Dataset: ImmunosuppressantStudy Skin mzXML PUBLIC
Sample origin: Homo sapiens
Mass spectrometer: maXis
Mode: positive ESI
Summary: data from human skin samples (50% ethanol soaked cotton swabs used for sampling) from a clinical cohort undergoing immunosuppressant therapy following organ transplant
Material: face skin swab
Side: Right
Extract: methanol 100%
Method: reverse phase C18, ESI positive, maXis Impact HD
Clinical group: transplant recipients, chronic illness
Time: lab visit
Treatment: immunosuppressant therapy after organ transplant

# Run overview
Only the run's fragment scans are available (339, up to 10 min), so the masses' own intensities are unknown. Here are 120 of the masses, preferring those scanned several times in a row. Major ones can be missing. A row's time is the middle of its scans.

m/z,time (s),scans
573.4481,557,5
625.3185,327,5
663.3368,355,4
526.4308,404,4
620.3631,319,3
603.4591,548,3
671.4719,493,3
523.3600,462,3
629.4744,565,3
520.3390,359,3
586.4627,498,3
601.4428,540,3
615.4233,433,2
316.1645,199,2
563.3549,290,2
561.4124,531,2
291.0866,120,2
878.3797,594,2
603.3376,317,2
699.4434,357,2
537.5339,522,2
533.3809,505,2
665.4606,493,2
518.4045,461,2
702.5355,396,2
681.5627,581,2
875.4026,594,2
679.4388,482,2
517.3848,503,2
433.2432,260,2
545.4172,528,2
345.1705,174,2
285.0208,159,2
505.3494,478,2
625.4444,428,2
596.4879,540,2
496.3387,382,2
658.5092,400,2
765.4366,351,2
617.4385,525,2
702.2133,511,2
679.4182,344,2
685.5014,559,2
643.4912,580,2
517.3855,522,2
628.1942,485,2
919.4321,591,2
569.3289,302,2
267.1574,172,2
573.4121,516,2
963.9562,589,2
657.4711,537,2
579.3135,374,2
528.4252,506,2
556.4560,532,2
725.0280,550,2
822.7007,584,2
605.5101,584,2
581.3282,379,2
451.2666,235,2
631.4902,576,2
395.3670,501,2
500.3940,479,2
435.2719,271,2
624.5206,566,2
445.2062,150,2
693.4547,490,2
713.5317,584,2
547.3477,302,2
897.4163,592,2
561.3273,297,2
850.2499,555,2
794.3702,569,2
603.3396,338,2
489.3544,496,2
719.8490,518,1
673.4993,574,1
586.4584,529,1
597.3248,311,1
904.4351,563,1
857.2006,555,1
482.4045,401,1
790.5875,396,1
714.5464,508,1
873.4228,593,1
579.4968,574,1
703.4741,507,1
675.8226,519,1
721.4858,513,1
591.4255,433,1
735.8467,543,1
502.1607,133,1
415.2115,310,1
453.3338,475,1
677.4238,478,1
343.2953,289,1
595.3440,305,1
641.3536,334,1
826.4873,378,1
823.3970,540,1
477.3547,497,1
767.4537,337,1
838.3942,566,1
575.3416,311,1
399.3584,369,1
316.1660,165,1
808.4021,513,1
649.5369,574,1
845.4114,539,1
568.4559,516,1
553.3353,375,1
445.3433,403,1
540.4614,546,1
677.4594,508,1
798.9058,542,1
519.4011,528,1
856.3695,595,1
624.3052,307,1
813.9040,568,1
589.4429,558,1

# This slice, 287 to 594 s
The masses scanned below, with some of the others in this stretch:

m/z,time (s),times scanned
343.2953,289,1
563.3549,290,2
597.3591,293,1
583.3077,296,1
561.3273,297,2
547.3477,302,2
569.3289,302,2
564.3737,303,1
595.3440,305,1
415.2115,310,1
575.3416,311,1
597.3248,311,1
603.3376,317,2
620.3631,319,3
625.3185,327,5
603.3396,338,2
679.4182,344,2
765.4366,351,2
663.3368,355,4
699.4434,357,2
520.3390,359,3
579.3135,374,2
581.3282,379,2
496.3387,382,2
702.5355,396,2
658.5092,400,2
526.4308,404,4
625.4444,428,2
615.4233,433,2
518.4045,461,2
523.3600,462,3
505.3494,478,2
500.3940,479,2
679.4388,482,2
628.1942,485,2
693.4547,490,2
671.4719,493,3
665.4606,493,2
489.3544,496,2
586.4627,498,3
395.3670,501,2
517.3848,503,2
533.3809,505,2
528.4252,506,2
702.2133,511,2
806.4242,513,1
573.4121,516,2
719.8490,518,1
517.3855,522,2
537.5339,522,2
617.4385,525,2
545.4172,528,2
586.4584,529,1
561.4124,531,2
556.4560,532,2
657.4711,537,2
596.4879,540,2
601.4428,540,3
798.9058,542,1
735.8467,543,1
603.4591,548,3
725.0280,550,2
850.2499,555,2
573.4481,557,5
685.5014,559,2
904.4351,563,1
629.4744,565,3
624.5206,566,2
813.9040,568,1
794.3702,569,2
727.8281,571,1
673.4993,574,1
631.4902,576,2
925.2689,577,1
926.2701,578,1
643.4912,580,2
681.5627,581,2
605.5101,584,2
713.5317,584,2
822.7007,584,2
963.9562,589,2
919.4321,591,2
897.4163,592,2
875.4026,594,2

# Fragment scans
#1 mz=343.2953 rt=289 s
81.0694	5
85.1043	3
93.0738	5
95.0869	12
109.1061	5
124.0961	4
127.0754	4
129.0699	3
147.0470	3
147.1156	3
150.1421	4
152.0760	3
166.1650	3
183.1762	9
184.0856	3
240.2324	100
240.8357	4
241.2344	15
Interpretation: Composition C19H39N2O3+; not identified further. This scan alone may not settle the call. (p = 0.96).
Assigned peaks:
  240.2324 C15H30NO+ (loss of C4H9NO2)
  81.0694 C6H9+

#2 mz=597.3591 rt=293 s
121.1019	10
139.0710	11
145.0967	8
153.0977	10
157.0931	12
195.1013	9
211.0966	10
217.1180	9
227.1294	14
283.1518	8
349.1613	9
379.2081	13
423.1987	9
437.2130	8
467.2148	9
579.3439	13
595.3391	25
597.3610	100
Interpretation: Fragments with one fitting formula: 145.0967 C6H13N2O2+, 121.1019 C9H13+. Formula: undetermined. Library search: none.

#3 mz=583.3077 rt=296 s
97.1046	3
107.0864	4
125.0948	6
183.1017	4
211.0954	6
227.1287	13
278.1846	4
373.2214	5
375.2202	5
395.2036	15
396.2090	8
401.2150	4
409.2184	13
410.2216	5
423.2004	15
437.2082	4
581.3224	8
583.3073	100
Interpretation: Best ion formula, uncertain: C28H48NaO11+.
Assigned peaks:
  583.3073 C28H48NaO11+ precursor
  423.2004 C20H32NaO8+ (loss of C8H16O3)
  409.2184 C20H34NaO7+ (loss of C8H14O4)
  395.2036 C19H32NaO7+ (loss of C9H16O4)
  227.1287 C12H19O4+
  183.1017 C10H15O3+
  107.0864 C8H11+

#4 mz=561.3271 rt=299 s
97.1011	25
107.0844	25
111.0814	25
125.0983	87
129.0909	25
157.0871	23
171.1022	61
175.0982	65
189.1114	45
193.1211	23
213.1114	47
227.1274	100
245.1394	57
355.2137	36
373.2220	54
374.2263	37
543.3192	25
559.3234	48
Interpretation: Best ion formula, uncertain: C28H49O11+.

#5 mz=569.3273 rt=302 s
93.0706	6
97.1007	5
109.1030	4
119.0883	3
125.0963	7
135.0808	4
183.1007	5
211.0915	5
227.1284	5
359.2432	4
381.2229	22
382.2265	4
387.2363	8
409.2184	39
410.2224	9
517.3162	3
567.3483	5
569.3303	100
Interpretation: Best ion formula, uncertain: C28H50NaO10+. This ion alone may not settle the call. (p = 0.71).
Assigned peaks:
  569.3303 C28H50NaO10+ precursor
  409.2184 C20H34NaO7+ (loss of C8H16O3)
  381.2229 C19H34NaO6+ (loss of C9H16O4)
  359.2432 C19H35O6+
  227.1284 C12H19O4+
  183.1007 C10H15O3+
  135.0808 C9H11O+
  125.0963 C8H13O+
  97.1007 C7H13+
  93.0706 C7H9+

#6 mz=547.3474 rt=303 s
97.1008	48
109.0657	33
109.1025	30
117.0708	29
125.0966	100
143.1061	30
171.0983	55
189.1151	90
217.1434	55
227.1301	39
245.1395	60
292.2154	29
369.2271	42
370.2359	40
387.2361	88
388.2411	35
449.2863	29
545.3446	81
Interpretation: Best ion formula, uncertain: C28H51O10+. This scan alone may not settle the call.

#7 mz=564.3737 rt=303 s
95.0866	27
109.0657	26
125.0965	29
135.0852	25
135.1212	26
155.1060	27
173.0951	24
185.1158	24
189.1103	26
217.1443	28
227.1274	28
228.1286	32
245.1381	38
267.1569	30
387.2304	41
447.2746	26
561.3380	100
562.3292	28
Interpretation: Composition C28H54NO10+; not identified further. This scan alone may not settle the call.

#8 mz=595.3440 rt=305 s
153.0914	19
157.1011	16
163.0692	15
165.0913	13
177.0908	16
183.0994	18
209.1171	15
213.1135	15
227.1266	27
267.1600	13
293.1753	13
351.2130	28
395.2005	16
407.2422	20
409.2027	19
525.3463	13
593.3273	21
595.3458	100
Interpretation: Best ion formula, uncertain: C30H52NaO10+.
Assigned peaks:
  595.3458 C30H52NaO10+ precursor
  409.2027 C16H34NaO10+ (loss of C14H18)
  351.2130 C18H32NaO5+
  293.1753 C17H25O4+
  267.1600 C15H23O4+
  213.1135 C11H17O4+
  209.1171 C12H17O3+
  183.0994 C8H16NaO3+
  177.0908 C11H13O2+
  165.0913 C10H13O2+
  157.1011 C12H13+
  153.0914 C9H13O2+

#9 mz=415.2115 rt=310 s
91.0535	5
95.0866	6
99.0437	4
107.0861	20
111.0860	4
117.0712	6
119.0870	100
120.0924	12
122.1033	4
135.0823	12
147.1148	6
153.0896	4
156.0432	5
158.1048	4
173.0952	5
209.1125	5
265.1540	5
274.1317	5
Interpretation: Composition C24H31O6+; not identified further. This scan alone may not settle the call.

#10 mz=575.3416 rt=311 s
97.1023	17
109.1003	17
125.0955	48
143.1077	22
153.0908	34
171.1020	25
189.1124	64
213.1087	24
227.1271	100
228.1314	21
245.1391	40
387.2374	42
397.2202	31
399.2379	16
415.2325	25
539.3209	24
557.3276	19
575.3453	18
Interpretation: Best ion formula, uncertain: C29H51O11+.
Assigned peaks:
  539.3209 C29H47O9+ (loss of 2 H2O)
  415.2325 C21H35O8+ (loss of C8H16O3)
  399.2379 C21H35O7+ (loss of C8H16O4)
  397.2202 C21H33O7+ (loss of C8H18O4)
  387.2374 C20H35O7+ (loss of C9H16O4)
  245.1391 C12H21O5+
  227.1271 C12H19O4+
  189.1124 C9H17O4+
  171.1020 C9H15O3+
  153.0908 C9H13O2+
  143.1077 C8H15O2+
  125.0955 C8H13O+
  109.1003 C8H13+
  97.1023 C7H13+

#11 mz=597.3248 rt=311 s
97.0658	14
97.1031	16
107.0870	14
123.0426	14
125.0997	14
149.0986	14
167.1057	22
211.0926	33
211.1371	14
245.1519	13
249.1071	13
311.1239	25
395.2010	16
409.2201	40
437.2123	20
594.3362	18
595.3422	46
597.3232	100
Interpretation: Composition C29H50NaO11+; not identified further. This scan alone may not settle the call.

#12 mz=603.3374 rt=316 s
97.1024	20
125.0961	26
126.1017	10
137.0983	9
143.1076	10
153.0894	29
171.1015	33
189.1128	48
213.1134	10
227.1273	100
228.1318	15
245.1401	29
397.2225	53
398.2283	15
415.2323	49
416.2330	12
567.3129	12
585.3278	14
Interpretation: Best ion formula, uncertain: C30H51O12+.
Assigned peaks:
  585.3278 C30H49O11+ (loss of H2O)
  567.3129 C30H47O10+ (loss of 2 H2O)
  415.2323 C21H35O8+ (loss of C9H16O4)
  397.2225 C21H33O7+
  227.1273 C12H19O4+
  213.1134 C11H17O4+
  189.1128 C9H17O4+
  171.1015 C9H15O3+
  143.1076 C8H15O2+
  125.0961 C8H13O+

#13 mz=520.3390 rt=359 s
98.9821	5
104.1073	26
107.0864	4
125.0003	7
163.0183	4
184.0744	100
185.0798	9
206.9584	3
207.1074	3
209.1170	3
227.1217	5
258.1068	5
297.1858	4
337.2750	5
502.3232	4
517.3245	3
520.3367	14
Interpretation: Level 3: LPC 18:2 | C26H50NO7P | [M+H]+.
Assigned peaks:
  520.3367 C26H51NO7P+ precursor
  337.2750 C21H37O3+ (loss of C5H14NO4P)
  184.0744 C5H15NO4P+
  125.0003 C2H6O4P+
  104.1073 C5H14NO+

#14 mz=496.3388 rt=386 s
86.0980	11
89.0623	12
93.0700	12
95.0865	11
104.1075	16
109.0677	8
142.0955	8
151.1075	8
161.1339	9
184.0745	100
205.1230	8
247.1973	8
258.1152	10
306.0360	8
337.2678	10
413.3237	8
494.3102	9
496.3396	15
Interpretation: lysophosphatidylcholine; LPC 16:0; C24H50NO7P; [M+H]+.
Assigned peaks:
  496.3396 C24H51NO7P+ precursor
  205.1230 C13H17O2+
  184.0745 C5H15NO4P+
  104.1075 C5H14NO+
  95.0865 C7H11+
  93.0700 C7H9+

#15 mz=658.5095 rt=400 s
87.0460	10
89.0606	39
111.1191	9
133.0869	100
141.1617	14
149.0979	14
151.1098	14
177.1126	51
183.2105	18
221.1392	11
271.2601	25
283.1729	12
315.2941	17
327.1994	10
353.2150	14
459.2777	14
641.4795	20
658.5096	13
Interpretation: C33H72NO11+; most likely C33H68O11 as [M+NH4]+. No structure assigned. (p = 0.99).
Assigned peaks:
  658.5096 C33H72NO11+ precursor
  641.4795 C33H69O11+ (loss of NH3)
  459.2777 C20H43O11+ (loss of C13H29N)
  353.2150 C16H33O8+
  327.1994 C14H31O8+
  315.2941 C22H37N+•
  221.1392 C10H21O5+
  183.2105 C13H27+
  177.1126 C8H17O4+
  133.0869 C6H13O3+
  89.0606 C4H9O2+

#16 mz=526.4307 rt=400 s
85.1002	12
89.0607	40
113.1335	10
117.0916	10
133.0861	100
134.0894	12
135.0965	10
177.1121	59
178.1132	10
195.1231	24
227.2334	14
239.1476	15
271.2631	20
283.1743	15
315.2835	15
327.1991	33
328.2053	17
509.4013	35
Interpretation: C27H60NO8+; most likely C27H56O8 as [M+NH4]+. No structure assigned. (p = 0.95). Likely class: Organooxygen compounds.
Assigned peaks:
  283.1743 C12H27O7+
  271.2631 C17H35O2+
  239.1476 C10H23O6+
  195.1231 C8H19O5+
  117.0916 C6H13O2+
  113.1335 C8H17+
  85.1002 C6H13+
Structure candidates for C27H56O8 [M+NH4]+, most likely first:
  CCCCCCCCCCCCCOCCOCCOCCOCCOCCOCCOCCO, p=0.23
  CC(C)CCCCCCCCCCOCCOCCOCCOCCOCCOCCOCCO, p=0.15
  something else, p=0.62

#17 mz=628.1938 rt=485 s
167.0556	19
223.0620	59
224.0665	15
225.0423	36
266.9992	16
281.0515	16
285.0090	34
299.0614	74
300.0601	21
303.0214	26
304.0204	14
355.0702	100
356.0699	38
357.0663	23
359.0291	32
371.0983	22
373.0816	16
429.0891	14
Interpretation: Formula: undetermined. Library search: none.

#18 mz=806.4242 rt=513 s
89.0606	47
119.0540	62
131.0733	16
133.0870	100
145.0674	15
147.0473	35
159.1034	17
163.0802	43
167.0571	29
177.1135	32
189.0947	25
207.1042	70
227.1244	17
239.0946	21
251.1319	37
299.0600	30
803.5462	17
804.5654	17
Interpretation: Fragments with one fitting formula: 133.0870 C6H13O3+, 89.0606 C4H9O2+. Commonly read as 133.0870 (polyethylene glycol unit), 89.0606 (polyethylene glycol unit), though other structures fit. Formula: undetermined. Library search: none.

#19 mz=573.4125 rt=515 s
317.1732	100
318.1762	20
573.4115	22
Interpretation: C33H58NaO6+; most likely C33H58O6 as [M+Na]+. No structure assigned. (p = 0.91).
Assigned peaks:
  573.4115 C33H58NaO6+ precursor
  317.1732 C17H26NaO4+

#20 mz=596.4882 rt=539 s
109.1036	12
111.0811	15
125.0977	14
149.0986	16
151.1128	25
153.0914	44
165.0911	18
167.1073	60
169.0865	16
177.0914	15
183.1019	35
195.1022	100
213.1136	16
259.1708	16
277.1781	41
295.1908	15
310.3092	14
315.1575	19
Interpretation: C35H66NO6+; most likely C35H62O6 as [M+NH4]+. No structure assigned. (p = 0.92).
Assigned peaks:
  310.3092 C20H40NO+
  295.1908 C17H27O4+
  259.1708 C17H23O2+
  213.1136 C11H17O4+
  195.1022 C11H15O3+
  183.1019 C10H15O3+
  177.0914 C11H13O2+
  169.0865 C9H13O3+
  167.1073 C10H15O2+
  165.0911 C10H13O2+
  153.0914 C9H13O2+
  151.1128 C10H15O+
  111.0811 C7H11O+

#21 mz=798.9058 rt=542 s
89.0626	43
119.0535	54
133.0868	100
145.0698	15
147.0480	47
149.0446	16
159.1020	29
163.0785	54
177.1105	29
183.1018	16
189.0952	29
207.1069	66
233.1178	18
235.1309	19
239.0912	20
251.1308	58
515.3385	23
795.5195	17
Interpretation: Fragments with one fitting formula: 159.1020 C8H15O3+, 133.0868 C6H13O3+. Commonly read as 133.0868 (polyethylene glycol unit), though other structures fit. Formula: undetermined. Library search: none.

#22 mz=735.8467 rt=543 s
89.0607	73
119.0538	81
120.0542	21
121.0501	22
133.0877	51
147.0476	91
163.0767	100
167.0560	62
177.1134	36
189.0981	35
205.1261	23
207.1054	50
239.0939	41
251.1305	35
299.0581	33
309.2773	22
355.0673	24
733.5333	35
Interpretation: Fragments with one fitting formula: 89.0607 C4H9O2+. Commonly read as 89.0607 (polyethylene glycol unit), though other structures fit. Formula: undetermined. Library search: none.

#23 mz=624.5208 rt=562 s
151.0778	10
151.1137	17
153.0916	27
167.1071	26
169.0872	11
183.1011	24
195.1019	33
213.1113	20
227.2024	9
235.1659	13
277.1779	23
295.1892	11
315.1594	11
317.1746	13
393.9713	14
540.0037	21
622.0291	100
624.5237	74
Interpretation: Best ion formula, uncertain: C37H70NO6+. This scan alone may not settle the call.

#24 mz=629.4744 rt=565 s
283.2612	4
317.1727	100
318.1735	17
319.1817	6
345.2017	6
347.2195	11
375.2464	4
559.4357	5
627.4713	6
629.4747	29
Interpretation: [M+Na]+ of C37H66O6; a weak lead is CCCCCCCCCCCCCCC(O)C1CCC(C2CCC(C(O)CCCCCCCCC3=CC(C)OC3=O)O2)O1 or something close to it. (p = 0.51). Likely class: Fatty Acyls. This ion alone may not settle the call.
Assigned peaks:
  629.4747 C37H66NaO6+ precursor
  345.2017 C19H30NaO4+
  317.1727 C17H26NaO4+

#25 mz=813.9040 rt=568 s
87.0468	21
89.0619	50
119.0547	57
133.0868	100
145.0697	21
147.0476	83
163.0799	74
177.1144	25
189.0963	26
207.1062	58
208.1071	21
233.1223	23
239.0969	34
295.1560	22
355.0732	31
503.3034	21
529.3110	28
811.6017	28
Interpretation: Fragments with one fitting formula: 133.0868 C6H13O3+. Commonly read as 133.0868 (polyethylene glycol unit), though other structures fit. Formula: undetermined. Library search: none.

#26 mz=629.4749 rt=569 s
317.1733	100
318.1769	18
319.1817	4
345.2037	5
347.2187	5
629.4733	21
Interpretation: Best ion formula, uncertain: C37H66NaO6+. This ion alone may not settle the call. (p = 0.67).
Assigned peaks:
  347.2187 C19H32NaO4+
  345.2037 C19H30NaO4+

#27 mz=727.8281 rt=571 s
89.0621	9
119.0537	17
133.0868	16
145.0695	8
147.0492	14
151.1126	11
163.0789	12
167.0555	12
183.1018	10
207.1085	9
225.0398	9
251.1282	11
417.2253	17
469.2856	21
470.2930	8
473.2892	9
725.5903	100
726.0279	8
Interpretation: Fragments with one fitting formula: 151.1126 C10H15O+, 133.0868 C6H13O3+. Commonly read as 133.0868 (polyethylene glycol unit), though other structures fit. Formula: undetermined. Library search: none.

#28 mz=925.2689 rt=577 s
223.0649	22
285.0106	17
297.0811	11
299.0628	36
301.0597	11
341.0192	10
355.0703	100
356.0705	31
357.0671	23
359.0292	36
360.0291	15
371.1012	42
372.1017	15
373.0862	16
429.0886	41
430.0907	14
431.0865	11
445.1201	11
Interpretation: Likely siloxane background ion. (p = 0.95)

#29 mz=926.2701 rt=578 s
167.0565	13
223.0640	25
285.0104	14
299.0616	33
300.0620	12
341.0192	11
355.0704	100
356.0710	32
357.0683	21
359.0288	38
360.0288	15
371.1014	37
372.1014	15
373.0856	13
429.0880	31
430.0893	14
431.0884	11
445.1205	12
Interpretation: Likely siloxane background ion. (p = 0.95)

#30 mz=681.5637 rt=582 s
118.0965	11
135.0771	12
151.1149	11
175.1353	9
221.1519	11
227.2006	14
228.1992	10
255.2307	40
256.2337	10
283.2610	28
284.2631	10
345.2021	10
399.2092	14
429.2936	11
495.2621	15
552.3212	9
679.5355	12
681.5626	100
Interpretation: Fragments with one fitting formula: 118.0965 C4H12N3O+. Formula: undetermined. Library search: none.

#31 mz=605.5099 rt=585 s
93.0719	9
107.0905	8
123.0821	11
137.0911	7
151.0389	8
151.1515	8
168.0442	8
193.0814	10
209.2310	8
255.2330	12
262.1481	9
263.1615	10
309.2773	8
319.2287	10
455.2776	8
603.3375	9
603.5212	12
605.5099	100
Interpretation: Best ion formula, uncertain: C36H70NaO5+. This ion alone may not settle the call.

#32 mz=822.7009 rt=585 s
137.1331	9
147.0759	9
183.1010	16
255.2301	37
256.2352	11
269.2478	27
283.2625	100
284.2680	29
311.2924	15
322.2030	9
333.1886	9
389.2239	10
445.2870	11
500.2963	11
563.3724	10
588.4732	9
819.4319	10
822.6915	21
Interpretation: Fragments with one fitting formula: 147.0759 C5H11N2O3+, 137.1331 C10H17+. Formula: undetermined. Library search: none.

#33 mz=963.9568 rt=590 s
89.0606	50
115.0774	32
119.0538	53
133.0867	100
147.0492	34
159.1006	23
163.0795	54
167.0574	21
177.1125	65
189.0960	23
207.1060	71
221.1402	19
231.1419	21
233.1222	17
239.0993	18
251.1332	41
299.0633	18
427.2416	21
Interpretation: Fragments with one fitting formula: 133.0867 C6H13O3+, 89.0606 C4H9O2+. Commonly read as 133.0867 (polyethylene glycol unit), 89.0606 (polyethylene glycol unit), though other structures fit. Formula: undetermined. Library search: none.

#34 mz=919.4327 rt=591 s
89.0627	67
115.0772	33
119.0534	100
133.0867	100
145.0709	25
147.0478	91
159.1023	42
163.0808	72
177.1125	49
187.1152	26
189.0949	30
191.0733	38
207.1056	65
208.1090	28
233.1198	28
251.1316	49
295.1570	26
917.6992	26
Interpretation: Fragments with one fitting formula: 159.1023 C8H15O3+, 133.0867 C6H13O3+. Commonly read as 133.0867 (polyethylene glycol unit), though other structures fit. Formula: undetermined. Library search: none.

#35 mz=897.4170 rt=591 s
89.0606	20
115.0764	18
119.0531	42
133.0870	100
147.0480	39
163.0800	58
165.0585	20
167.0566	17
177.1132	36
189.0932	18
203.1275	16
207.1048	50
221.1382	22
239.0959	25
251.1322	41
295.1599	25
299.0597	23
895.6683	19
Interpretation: Fragments with one fitting formula: 133.0870 C6H13O3+, 115.0764 C6H11O2+, 89.0606 C4H9O2+. Commonly read as 133.0870 (polyethylene glycol unit), 89.0606 (polyethylene glycol unit), though other structures fit. Formula: undetermined. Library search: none.

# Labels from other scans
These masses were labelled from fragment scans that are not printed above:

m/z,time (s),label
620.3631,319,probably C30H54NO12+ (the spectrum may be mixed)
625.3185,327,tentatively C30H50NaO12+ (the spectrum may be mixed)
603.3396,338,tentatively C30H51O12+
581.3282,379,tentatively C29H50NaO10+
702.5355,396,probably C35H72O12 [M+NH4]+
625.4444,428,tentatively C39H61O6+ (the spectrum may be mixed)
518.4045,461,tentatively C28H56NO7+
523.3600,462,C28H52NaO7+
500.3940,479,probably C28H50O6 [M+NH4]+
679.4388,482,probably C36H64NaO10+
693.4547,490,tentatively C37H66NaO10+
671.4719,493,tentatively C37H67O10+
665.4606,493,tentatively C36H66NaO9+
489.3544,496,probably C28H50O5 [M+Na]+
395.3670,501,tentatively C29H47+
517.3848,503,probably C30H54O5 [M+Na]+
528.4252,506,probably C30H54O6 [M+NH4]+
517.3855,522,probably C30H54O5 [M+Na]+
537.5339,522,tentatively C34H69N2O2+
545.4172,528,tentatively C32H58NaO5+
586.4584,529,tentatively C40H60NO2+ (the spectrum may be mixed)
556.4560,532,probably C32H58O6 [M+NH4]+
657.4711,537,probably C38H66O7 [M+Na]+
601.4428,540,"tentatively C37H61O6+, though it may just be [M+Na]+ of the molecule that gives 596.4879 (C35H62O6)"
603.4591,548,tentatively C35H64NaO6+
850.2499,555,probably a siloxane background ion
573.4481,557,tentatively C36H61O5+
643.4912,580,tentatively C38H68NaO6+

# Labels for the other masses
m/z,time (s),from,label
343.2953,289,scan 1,probably C19H39N2O3+
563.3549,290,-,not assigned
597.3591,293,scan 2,not assigned
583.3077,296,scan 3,tentatively C28H48NaO11+
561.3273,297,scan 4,tentatively C28H49O11+
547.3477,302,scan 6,tentatively C28H51O10+
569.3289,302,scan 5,tentatively C28H50NaO10+
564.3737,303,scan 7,probably C28H54NO10+
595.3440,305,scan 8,tentatively C30H52NaO10+
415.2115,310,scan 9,probably C24H31O6+
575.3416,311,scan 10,tentatively C29H51O11+
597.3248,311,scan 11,probably C29H50NaO11+
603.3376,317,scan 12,tentatively C30H51O12+
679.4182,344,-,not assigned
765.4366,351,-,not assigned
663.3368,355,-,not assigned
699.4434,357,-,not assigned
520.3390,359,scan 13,"LPC 18:2, C26H50NO7P [M+H]+"
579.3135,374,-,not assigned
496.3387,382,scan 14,"LPC 16:0, C24H50NO7P [M+H]+"
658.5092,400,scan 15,probably C33H68O11 [M+NH4]+
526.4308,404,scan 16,probably C27H56O8 [M+NH4]+
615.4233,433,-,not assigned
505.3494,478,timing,probably [M+Na]+ of the molecule that gives 500.3940 (C28H50O6)
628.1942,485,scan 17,not assigned
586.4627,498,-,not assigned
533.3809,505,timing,probably [M+Na]+ of the molecule that gives 528.4252 (C30H54O6)
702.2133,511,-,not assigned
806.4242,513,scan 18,not assigned
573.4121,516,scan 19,probably C33H58O6 [M+Na]+
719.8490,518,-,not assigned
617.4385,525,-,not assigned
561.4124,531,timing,probably [M+Na]+ of the molecule that gives 556.4560 (C32H58O6)
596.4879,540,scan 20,probably C35H62O6 [M+NH4]+
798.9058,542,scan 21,not assigned
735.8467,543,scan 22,not assigned
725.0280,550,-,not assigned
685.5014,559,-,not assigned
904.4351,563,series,"likely a PEG-type polymer or detergent, one of a series with steps of C2H4O"
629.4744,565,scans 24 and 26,"tentatively CCCCCCCCCCCCCCC(O)C1CCC(C2CCC(C(O)CCCCCCCCC3=CC(C)OC3=O)O2)O1 or an isomer, C37H66O6 [M+Na]+"
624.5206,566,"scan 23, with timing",probably [M+NH4]+ of the molecule that gives 629.4744 (C37H66O6)
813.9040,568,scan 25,not assigned
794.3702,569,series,"likely a PEG-type polymer or detergent, one of a series with steps of C2H4O"
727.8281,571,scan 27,not assigned
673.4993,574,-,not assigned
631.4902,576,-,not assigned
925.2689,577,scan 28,probably a siloxane background ion
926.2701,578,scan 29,probably a siloxane background ion
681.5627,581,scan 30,not assigned
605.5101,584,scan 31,tentatively C36H70NaO5+
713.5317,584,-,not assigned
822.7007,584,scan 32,not assigned
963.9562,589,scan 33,not assigned
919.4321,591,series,"likely a PEG-type polymer or detergent, one of a series with steps of C2H4O"
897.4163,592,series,"likely a PEG-type polymer or detergent, one of a series with steps of C2H4O"
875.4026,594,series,"likely a PEG-type polymer or detergent, one of a series with steps of C2H4O"

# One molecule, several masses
- At 479 s, 2 masses probably come from one molecule, C28H50O6: 500.3940 [M+NH4]+ and 505.3494 [M+Na]+.
- At 506 s, 2 masses probably come from one molecule, C30H54O6: 528.4252 [M+NH4]+ and 533.3809 [M+Na]+.
- At 532 s, 2 masses probably come from one molecule, C32H58O6: 556.4560 [M+NH4]+ and 561.4124 [M+Na]+.
- At 565 s, 2 masses probably come from one molecule, tentatively CCCCCCCCCCCCCCC(O)C1CCC(C2CCC(C(O)CCCCCCCCC3=CC(C)OC3=O)O2)O1 or an isomer (C37H66O6): 629.4744 [M+Na]+ and 624.5206 [M+NH4]+.